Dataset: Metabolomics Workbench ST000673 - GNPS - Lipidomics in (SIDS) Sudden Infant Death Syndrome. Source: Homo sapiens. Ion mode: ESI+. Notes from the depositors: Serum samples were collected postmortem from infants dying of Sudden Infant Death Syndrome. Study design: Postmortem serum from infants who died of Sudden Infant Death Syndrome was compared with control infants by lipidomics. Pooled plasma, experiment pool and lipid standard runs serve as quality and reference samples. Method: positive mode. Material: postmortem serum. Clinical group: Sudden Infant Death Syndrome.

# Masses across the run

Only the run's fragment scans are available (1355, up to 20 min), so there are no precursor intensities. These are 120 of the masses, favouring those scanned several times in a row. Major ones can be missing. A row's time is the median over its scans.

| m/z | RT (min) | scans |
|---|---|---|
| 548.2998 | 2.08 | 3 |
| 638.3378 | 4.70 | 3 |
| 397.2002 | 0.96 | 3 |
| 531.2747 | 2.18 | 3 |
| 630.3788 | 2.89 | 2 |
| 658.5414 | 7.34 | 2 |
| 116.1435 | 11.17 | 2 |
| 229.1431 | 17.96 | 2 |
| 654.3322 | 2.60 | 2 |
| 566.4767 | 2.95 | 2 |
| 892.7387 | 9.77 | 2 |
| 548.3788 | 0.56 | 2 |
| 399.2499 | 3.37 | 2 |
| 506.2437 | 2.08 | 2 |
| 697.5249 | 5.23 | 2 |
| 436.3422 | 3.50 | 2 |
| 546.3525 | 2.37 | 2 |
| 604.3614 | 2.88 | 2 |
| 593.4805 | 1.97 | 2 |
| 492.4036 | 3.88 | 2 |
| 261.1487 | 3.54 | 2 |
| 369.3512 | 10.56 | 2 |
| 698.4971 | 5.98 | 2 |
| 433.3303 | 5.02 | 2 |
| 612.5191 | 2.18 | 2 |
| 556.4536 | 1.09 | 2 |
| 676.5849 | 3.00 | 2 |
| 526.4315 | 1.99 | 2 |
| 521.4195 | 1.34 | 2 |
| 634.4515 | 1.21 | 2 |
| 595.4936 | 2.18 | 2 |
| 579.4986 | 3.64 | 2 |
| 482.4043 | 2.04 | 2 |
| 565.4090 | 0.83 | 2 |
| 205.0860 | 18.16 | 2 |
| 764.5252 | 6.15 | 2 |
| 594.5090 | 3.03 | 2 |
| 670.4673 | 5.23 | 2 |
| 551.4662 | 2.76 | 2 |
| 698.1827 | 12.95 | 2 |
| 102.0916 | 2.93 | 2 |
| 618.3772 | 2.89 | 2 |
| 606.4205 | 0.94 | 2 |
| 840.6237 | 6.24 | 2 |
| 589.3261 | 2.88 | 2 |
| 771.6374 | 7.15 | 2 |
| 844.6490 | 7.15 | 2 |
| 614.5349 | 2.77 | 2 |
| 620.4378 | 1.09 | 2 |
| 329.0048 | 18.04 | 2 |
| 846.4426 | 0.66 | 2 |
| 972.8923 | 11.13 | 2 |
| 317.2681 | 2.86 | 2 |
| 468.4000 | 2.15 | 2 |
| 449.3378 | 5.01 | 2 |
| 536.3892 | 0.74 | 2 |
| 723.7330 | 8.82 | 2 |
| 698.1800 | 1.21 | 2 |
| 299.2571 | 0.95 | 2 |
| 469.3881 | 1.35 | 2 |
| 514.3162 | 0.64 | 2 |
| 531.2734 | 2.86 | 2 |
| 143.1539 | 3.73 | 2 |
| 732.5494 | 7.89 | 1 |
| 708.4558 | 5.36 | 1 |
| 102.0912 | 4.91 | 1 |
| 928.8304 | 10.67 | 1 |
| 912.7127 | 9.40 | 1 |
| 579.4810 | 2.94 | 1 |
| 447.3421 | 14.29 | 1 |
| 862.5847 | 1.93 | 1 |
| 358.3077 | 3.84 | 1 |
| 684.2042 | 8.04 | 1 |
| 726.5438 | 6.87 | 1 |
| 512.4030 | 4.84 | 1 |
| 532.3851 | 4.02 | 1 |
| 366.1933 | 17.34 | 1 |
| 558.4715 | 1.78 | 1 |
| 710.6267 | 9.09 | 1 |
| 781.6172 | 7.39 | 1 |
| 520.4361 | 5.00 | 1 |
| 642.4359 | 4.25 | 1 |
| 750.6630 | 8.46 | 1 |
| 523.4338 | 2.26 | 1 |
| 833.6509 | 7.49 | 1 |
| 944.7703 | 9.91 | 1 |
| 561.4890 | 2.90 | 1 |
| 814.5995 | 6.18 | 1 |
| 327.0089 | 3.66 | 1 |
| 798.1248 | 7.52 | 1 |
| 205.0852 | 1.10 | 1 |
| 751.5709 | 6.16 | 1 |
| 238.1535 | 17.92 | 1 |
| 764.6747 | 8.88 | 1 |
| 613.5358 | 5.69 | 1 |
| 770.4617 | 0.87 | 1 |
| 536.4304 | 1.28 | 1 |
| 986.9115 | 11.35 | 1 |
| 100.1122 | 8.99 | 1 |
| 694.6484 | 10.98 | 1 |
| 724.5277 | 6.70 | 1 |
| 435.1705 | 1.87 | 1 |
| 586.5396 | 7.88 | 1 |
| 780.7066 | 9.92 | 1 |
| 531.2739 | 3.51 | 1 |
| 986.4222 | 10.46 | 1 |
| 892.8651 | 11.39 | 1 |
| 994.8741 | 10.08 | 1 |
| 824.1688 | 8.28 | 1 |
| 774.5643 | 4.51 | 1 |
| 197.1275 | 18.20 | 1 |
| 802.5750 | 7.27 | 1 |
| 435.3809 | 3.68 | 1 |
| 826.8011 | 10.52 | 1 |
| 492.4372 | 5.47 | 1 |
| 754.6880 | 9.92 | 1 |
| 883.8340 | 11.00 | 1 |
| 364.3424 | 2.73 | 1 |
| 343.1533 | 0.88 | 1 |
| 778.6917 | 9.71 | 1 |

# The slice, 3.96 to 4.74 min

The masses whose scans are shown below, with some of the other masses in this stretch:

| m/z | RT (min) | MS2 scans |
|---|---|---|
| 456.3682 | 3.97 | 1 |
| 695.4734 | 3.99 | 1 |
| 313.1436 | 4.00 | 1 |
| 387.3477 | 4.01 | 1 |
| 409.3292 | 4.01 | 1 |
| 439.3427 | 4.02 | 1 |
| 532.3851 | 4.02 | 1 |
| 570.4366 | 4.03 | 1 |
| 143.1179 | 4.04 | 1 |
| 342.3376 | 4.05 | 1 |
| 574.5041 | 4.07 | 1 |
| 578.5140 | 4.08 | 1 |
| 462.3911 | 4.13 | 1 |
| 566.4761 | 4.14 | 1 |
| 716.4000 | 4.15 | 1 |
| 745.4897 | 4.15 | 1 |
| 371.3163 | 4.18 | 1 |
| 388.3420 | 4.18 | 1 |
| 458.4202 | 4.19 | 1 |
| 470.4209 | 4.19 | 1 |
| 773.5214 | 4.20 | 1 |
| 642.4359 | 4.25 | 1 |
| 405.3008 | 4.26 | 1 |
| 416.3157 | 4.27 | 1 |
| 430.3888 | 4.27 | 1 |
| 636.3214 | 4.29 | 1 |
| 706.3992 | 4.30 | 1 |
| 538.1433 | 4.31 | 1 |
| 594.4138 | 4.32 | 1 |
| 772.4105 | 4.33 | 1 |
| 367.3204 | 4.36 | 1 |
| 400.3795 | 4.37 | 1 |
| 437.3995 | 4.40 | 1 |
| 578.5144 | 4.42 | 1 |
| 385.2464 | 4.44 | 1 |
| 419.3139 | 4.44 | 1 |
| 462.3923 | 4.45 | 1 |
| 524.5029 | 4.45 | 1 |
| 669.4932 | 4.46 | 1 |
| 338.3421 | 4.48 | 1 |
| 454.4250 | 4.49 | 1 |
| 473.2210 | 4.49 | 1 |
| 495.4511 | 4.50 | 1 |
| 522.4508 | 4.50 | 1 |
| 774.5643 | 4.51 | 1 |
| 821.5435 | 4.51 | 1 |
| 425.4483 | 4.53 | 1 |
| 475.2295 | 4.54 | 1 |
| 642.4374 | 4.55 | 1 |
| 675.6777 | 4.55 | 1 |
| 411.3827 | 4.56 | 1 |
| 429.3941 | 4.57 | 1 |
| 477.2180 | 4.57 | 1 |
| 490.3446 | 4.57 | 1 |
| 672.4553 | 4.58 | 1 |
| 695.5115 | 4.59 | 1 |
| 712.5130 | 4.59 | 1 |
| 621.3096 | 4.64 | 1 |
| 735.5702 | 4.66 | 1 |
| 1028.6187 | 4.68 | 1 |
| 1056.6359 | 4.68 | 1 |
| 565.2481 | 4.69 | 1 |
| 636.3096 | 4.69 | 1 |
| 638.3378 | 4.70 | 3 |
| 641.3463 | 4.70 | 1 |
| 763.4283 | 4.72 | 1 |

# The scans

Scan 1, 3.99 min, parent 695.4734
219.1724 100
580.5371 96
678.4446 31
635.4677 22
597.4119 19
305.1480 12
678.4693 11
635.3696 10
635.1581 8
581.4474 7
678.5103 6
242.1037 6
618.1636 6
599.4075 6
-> Ion formula probably C40H63N4O6+. Estimated probability 0.67.
Peak formulas, by exact mass: 219.1724 C13H21N3+•; 242.1037 C11H16NO5+; 305.1480 C11H21N4O6+; 597.4119 C35H55N3O5+•; 599.4075 C35H55N2O6+ loss of C5H8N2; 635.4677 C39H61N3O4+•; 678.4693 C40H62N4O5+•

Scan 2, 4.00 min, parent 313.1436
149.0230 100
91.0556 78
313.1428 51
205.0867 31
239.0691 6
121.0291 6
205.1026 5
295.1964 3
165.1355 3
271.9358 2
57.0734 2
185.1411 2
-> Likely Benzyl butyl phthalate, CCCCOC(=O)c1ccccc1C(=O)OCc1ccccc1 or a close isomer (C19H20O4, [M+H]+). Estimated probability 0.81. Class: Benzene and substituted derivatives.
Candidates for C19H20O4 [M+H]+, with the chance of each: Benzyl butyl phthalate, CCCCOC(=O)c1ccccc1C(=O)OCc1ccccc1 (45%); none of these (55%)
Peak formulas, by exact mass: 121.0291 C7H5O2+ loss of C12H16O2; 149.0230 C8H5O3+ loss of C11H16O; 205.0867 C12H13O3+ loss of C7H8O; 205.1026 C16H13+ loss of C3H8O4; 313.1428 C19H21O4+ (precursor)

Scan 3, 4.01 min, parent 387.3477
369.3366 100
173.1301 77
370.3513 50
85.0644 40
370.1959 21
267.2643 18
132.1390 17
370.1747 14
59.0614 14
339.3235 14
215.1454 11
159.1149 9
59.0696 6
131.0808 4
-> Likely formula C23H46O4 ([M+H]+, ion C23H47O4+).

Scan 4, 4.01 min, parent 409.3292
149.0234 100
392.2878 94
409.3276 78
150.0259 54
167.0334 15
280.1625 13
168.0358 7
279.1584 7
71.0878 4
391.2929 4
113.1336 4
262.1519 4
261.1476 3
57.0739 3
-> Comes out with scan 3, and the two masses fit one molecule, C23H46O4, as [M+H]+ there and [M+Na]+ here. That would make the ion C23H46NaO4+.

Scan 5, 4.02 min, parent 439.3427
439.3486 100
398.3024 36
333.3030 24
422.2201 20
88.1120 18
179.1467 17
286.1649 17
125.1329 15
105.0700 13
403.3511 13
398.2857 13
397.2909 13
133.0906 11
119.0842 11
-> Low-mass fragments fit 125.1329 C9H17+, 105.0700 C8H9+, 88.1120 C5H14N+. No confident formula. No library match.

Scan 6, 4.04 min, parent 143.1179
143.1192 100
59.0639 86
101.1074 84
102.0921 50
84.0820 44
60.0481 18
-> The ion is C7H15N2O+.

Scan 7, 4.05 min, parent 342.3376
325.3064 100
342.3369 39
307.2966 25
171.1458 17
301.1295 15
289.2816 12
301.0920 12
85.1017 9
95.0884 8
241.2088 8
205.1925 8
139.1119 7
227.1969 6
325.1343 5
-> Ion formula probably C21H44NO2+.

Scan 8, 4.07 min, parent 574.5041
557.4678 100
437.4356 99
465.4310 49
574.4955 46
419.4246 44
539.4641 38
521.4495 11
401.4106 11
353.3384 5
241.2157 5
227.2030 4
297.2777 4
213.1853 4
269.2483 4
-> Likely formula C33H64O6 ([M+NH4]+, ion C33H68NO6+).

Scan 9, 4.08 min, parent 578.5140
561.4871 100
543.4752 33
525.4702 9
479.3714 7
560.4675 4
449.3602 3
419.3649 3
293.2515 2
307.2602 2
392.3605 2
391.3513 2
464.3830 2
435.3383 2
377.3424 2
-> Neutral losses: NH3 to 561.4871. Candidate ion formulas, none certain: C36H68NO4+, score 0.91. Top candidate: [M+NH4]+ of C36H64O4. Assuming C36H68NO4+: assigned ions: 561.4871 C36H65O4+, 543.4752 C36H63O3+, 525.4702 C36H61O2+. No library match.

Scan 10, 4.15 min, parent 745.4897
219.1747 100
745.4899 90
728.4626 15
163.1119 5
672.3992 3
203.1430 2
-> [M+NH4]+ of C44H61N3O6; best candidate, uncertain: CC(C)(C)c1cc(Cn2c(=O)n(Cc3cc(C(C)(C)C)c(O)c(C(C)(C)C)c3)c(=O)n(Cc3cc(C(C)(C)C)c(O)c(C(C)(C)C)c3)c2=O)ccc1O. Estimated probability 0.67. Class: Benzene and substituted derivatives.
Candidates for C44H61N3O6 [M+NH4]+, with the chance of each: CC(C)(C)c1cc(Cn2c(=O)n(Cc3cc(C(C)(C)C)c(O)c(C(C)(C)C)c3)c(=O)n(Cc3cc(C(C)(C)C)c(O)c(C(C)(C)C)c3)c2=O)ccc1O (67%); none of these (33%)
Peak formulas, by exact mass: 163.1119 C11H15O+; 219.1747 C15H23O+; 728.4626 C44H62N3O6+ loss of NH3; 745.4899 C44H65N4O6+ (precursor)

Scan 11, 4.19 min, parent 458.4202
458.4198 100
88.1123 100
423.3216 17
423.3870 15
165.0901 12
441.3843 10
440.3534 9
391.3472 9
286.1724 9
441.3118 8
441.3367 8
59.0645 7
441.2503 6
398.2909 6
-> Low-mass fragments fit 88.1123 C5H14N+. Candidate ion formulas, none certain: C27H56NO4+, score 0.16. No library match.

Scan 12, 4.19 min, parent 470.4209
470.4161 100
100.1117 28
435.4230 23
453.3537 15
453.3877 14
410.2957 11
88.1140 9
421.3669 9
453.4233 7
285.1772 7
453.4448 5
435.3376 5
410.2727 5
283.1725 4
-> Low-mass fragments fit 100.1117 C6H14N+. No confident formula. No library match.

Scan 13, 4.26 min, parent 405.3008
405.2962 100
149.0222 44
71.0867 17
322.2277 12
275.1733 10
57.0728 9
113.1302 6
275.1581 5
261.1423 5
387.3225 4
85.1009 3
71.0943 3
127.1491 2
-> Low-mass fragments fit 127.1491 C9H19+, 85.1009 C6H13+. No confident formula. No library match.

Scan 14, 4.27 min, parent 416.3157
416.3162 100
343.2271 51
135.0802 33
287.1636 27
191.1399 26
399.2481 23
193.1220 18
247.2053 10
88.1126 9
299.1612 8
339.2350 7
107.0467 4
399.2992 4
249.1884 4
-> Likely formula C26H38O3 ([M+NH4]+, ion C26H42NO3+). This scan alone may not settle the call. Estimated probability 0.76.
Peak formulas, by exact mass: 135.0802 C9H11O+; 193.1220 C12H17O2+; 247.2053 C17H27O+ loss of C9H15NO2; 287.1636 C18H23O3+ loss of C8H19N; 343.2271 C22H31O3+ loss of C4H11N; 416.3162 C26H42NO3+ (precursor)

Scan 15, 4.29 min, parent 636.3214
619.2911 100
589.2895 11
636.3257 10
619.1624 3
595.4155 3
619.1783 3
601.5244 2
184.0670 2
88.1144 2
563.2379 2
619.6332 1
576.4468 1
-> Candidate ion formulas, none certain: C33H47N3NaO8+, score 0.08. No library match.

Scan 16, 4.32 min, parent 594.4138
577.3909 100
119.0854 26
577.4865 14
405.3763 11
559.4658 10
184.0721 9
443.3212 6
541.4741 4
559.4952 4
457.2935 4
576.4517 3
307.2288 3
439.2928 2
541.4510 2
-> Neutral losses: NH3 to 577.3909. Low-mass fragments fit 119.0854 C9H11+. No confident formula. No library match.

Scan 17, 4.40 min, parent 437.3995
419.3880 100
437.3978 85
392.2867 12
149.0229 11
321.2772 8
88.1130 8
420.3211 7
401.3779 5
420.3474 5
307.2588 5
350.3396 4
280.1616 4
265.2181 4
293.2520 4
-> A weak lead: FA 28:2;O, C28H52O3, [M+H]+. Estimated probability 0.59.
Peak formulas, by exact mass: 401.3779 C28H49O+ loss of 2 H2O; 419.3880 C28H51O2+ loss of H2O; 437.3978 C28H53O3+ (precursor)

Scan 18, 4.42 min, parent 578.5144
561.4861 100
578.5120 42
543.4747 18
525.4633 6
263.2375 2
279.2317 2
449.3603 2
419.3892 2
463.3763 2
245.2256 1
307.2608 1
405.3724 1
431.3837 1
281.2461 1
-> Likely formula C36H64O4 ([M+NH4]+, ion C36H68NO4+). Estimated probability 0.87.
Peak formulas, by exact mass: 561.4861 C36H65O4+ loss of NH3; 578.5120 C36H68NO4+ (precursor)

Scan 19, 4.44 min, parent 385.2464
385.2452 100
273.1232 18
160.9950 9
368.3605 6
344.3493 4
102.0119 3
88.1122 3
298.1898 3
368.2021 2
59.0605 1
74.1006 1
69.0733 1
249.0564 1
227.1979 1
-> Low-mass fragments fit 88.1122 C5H14N+, 59.0605 C2H7N2+. No confident formula. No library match.

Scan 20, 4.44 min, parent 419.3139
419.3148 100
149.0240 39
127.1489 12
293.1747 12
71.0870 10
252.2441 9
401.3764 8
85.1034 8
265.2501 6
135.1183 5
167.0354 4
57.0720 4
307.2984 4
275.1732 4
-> Likely formula C26H42O4 ([M+H]+, ion C26H43O4+). Estimated probability 0.75. Class: Benzene and substituted derivatives.
Candidates for C26H42O4 [M+H]+, with the chance of each: Bis(3,5,5-trimethylhexyl) phthalate, CC(CCOC(=O)c1ccccc1C(=O)OCCC(C)CC(C)(C)C)CC(C)(C)C (7%); Diisononyl phthalate, CC(C)CCCCCCOC(=O)c1ccccc1C(=O)OCCCCCCC(C)C (3%); none of these (90%)
Peak formulas, by exact mass: 127.1489 C9H19+; 149.0240 C8H5O3+; 293.1747 C17H25O4+ loss of C9H18; 307.2984 C21H39O+ loss of C5H4O3; 419.3148 C26H43O4+ (precursor)

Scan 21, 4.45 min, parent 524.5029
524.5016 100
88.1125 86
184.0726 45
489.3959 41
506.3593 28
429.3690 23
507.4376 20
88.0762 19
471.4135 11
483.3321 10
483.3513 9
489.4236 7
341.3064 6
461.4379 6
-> Low-mass fragments fit 88.1125 C5H14N+, 88.0762 C4H10NO+. No confident formula. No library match.

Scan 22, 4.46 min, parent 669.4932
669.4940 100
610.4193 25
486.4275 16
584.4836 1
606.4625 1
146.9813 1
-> A weak lead: SM 30:1;O2, C35H71N2O6P, [M+Na]+. Estimated probability 0.53.
Peak formulas, by exact mass: 486.4275 C30H57NNaO2+ loss of C5H14NO4P; 610.4193 C32H62NNaO6P+ loss of C3H9N; 669.4940 C35H71N2NaO6P+ (precursor)

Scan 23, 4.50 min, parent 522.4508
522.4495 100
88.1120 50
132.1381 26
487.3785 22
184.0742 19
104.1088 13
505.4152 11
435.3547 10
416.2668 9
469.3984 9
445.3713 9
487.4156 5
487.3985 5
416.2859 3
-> Neutral losses: H2O + NH3 to 487.4156. Low-mass fragments fit 132.1381 C7H18NO+, 88.1120 C5H14N+. No confident formula. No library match.

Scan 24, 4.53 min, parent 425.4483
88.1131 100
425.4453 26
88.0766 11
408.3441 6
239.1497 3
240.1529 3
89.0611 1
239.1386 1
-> Low-mass fragments fit 88.1131 C5H14N+, 88.0766 C4H10NO+. Candidate ion formulas, none certain: C27H57N2O+, score 0.16. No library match.

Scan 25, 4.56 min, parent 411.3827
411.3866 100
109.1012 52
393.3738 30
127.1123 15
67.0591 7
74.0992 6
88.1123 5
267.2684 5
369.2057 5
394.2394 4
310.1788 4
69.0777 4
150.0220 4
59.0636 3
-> The ion is C26H51O3+. This scan alone may not settle the call. Estimated probability 0.95.
Peak formulas, by exact mass: 109.1012 C8H13+; 127.1123 C8H15O+; 267.2684 C18H35O+ loss of C8H16O2; 393.3738 C26H49O2+ loss of H2O; 411.3866 C26H51O3+ (precursor)

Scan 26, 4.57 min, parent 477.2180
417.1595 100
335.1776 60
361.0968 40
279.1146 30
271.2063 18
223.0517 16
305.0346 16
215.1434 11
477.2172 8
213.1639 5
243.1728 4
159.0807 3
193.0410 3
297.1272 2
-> Candidate ion formulas, none certain: C31H29N2O3+, score 0.14. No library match.

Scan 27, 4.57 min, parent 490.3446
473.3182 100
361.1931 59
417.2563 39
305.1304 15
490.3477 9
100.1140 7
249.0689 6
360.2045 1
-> Ion formula probably C29H49NO3P+. Estimated probability 0.64.
Peak formulas, by exact mass: 305.1304 C17H22O3P+ loss of C12H27N; 361.1931 C21H30O3P+ loss of C8H19N; 417.2563 C25H38O3P+ loss of C4H11N; 473.3182 C29H46O3P+ loss of NH3; 490.3477 C29H49NO3P+ (precursor)

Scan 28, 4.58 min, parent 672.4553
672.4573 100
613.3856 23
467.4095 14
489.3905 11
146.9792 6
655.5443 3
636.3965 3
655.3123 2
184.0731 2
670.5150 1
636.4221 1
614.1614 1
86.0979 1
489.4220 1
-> Likely formula C34H68NO8P ([M+Na]+, ion C34H68NNaO8P+). Estimated probability 0.89. Class: Glycerophospholipids.
Peak formulas, by exact mass: 489.3905 C29H54NaO4+ loss of C5H14NO4P; 613.3856 C31H59NaO8P+ loss of C3H9N; 672.4573 C34H68NNaO8P+ (precursor)

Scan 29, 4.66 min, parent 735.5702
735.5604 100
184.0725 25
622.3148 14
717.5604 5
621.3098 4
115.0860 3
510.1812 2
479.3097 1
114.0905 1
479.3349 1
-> Neutral losses: H2O to 717.5604. Low-mass fragments fit 115.0860 C5H11N2O+. No confident formula. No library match.

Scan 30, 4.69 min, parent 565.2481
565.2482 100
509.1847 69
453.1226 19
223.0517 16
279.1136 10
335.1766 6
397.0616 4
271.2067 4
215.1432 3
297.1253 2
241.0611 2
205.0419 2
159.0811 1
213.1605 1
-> Ion formula probably C29H43O7P2+. Estimated probability 0.58.
Peak formulas, by exact mass: 215.1432 C15H19O+; 223.0517 C11H12O3P+; 271.2067 C19H27O+; 397.0616 C17H19O7P2+ loss of C12H24; 453.1226 C21H27O7P2+ loss of C8H16; 509.1847 C25H35O7P2+ loss of C4H8; 565.2482 C29H43O7P2+ (precursor)

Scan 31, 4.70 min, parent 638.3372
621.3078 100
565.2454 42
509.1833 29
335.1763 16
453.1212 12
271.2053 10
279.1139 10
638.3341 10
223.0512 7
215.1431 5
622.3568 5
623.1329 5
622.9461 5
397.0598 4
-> Ion formula probably C33H54NO7P2+. Estimated probability 0.59.
Candidates for C33H50O7P2 [M+NH4]+, with the chance of each: CC(C)(C)c1ccc(OP2OCC3(CO2)COP(=O)(Oc2ccc(C(C)(C)C)cc2C(C)(C)C)OC3)c(C(C)(C)C)c1 (34%); none of these (66%)
Peak formulas, by exact mass: 215.1431 C15H19O+; 271.2053 C19H27O+; 397.0598 C17H19O7P2+; 453.1212 C21H27O7P2+ loss of C12H27N; 509.1833 C25H35O7P2+ loss of C8H19N; 621.3078 C33H51O7P2+ loss of NH3; 638.3341 C33H54NO7P2+ (precursor)

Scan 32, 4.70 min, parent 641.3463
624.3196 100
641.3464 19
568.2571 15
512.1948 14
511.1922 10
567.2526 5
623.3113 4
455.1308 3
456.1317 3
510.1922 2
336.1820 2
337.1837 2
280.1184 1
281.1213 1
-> Neutral losses: NH3 to 624.3196. Candidate ion formulas, none certain: C35H50ClN4O5+, score 0.08. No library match.

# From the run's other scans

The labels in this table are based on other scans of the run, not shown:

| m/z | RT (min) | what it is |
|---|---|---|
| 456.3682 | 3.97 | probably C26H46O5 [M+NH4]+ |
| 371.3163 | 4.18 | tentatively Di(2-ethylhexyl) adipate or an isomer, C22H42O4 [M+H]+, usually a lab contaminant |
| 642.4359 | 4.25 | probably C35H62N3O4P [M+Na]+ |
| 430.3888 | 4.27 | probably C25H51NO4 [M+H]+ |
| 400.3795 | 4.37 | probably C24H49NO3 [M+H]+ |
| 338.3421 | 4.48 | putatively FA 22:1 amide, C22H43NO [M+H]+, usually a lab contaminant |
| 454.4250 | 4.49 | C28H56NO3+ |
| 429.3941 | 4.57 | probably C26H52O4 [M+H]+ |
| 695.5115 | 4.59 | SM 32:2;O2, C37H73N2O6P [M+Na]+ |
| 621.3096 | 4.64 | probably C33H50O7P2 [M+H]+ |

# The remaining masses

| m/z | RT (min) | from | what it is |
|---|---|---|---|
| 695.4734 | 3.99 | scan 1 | tentatively C40H63N4O6+ |
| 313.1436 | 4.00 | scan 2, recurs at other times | likely Benzyl butyl phthalate or an isomer, C19H20O4 [M+H]+, usually a lab contaminant (perhaps background, or a peak's tail) |
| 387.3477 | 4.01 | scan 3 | probably C23H46O4 [M+H]+ |
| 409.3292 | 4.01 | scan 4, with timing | probably [M+Na]+ of the molecule that gives 387.3477 (C23H46O4) |
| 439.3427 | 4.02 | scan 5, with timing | probably [M+H]+ of the molecule that gives 456.3682 (C26H46O5) |
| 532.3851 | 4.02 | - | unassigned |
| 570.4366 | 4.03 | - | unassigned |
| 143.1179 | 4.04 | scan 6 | probably C7H15N2O+ |
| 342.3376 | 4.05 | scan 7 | tentatively C21H44NO2+ |
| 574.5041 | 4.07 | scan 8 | probably C33H64O6 [M+NH4]+ |
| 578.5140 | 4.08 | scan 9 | unassigned |
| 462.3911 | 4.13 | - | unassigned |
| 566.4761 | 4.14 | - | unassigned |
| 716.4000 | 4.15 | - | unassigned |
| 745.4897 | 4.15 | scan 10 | tentatively CC(C)(C)c1cc(Cn2c(=O)n(Cc3cc(C(C)(C)C)c(O)c(C(C)(C)C)c3)c(=O)n(Cc3cc(C(C)(C)C)c(O)c(C(C)(C)C)c3)c2=O)ccc1O, C44H61N3O6 [M+NH4]+, usually a lab contaminant |
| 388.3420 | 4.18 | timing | probably [M+NH4]+ of the molecule that gives 371.3163 (tentatively Di(2-ethylhexyl) adipate or an isomer), usually a lab contaminant |
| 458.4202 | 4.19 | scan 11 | unassigned |
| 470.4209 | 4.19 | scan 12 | unassigned |
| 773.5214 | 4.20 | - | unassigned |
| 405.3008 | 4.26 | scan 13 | unassigned |
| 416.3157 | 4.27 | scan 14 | probably C26H38O3 [M+NH4]+ |
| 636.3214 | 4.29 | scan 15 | unassigned |
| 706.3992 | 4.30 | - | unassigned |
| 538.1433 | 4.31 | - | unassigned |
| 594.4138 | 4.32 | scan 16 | unassigned |
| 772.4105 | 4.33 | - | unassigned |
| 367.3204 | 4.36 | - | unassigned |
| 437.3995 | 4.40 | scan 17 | tentatively FA 28:2;O, C28H52O3 [M+H]+ |
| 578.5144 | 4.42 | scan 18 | probably C36H64O4 [M+NH4]+ |
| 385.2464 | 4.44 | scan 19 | unassigned |
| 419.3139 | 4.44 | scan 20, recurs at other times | probably C26H42O4 [M+H]+ (perhaps background, or a peak's tail) |
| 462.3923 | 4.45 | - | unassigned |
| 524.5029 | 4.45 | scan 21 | unassigned |
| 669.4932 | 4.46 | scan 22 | tentatively SM 30:1;O2, C35H71N2O6P [M+Na]+ |
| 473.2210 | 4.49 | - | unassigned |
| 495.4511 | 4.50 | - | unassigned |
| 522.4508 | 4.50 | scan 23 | unassigned |
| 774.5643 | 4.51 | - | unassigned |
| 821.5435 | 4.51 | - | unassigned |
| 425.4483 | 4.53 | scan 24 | unassigned |
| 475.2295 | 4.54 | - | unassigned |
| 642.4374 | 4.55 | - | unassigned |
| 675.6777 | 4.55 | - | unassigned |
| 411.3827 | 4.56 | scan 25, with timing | probably [M+H-H2O]+ of the molecule that gives 429.3941 (C26H52O4) |
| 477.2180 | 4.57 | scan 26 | unassigned |
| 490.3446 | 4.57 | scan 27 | tentatively C29H49NO3P+ |
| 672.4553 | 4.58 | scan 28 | probably C34H68NO8P [M+Na]+ |
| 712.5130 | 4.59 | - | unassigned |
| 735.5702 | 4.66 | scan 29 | unassigned |
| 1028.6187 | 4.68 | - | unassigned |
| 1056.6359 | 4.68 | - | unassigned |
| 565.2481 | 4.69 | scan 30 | tentatively C29H43O7P2+ |
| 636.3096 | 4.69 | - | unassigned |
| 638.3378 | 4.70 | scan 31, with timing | probably [M+NH4]+ of the molecule that gives 621.3096 (C33H50O7P2) |
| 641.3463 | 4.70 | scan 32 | unassigned |
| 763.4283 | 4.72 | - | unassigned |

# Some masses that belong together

- At 3.97 min, 2 masses probably come from one molecule, C26H46O5: 456.3682 [M+NH4]+ and 439.3427 [M+H]+.
- At 4.01 min, 2 masses probably come from one molecule, C23H46O4: 387.3477 [M+H]+ and 409.3292 [M+Na]+.
- At 4.18 min, 2 masses probably come from one molecule, tentatively Di(2-ethylhexyl) adipate or an isomer (C22H42O4), usually a lab contaminant: 371.3163 [M+H]+ and 388.3420 [M+NH4]+.
- At 4.57 min, 2 masses probably come from one molecule, C26H52O4: 429.3941 [M+H]+ and 411.3827 [M+H-H2O]+.
- At 4.64 min, 2 masses probably come from one molecule, C33H50O7P2: 621.3096 [M+H]+ and 638.3378 [M+NH4]+.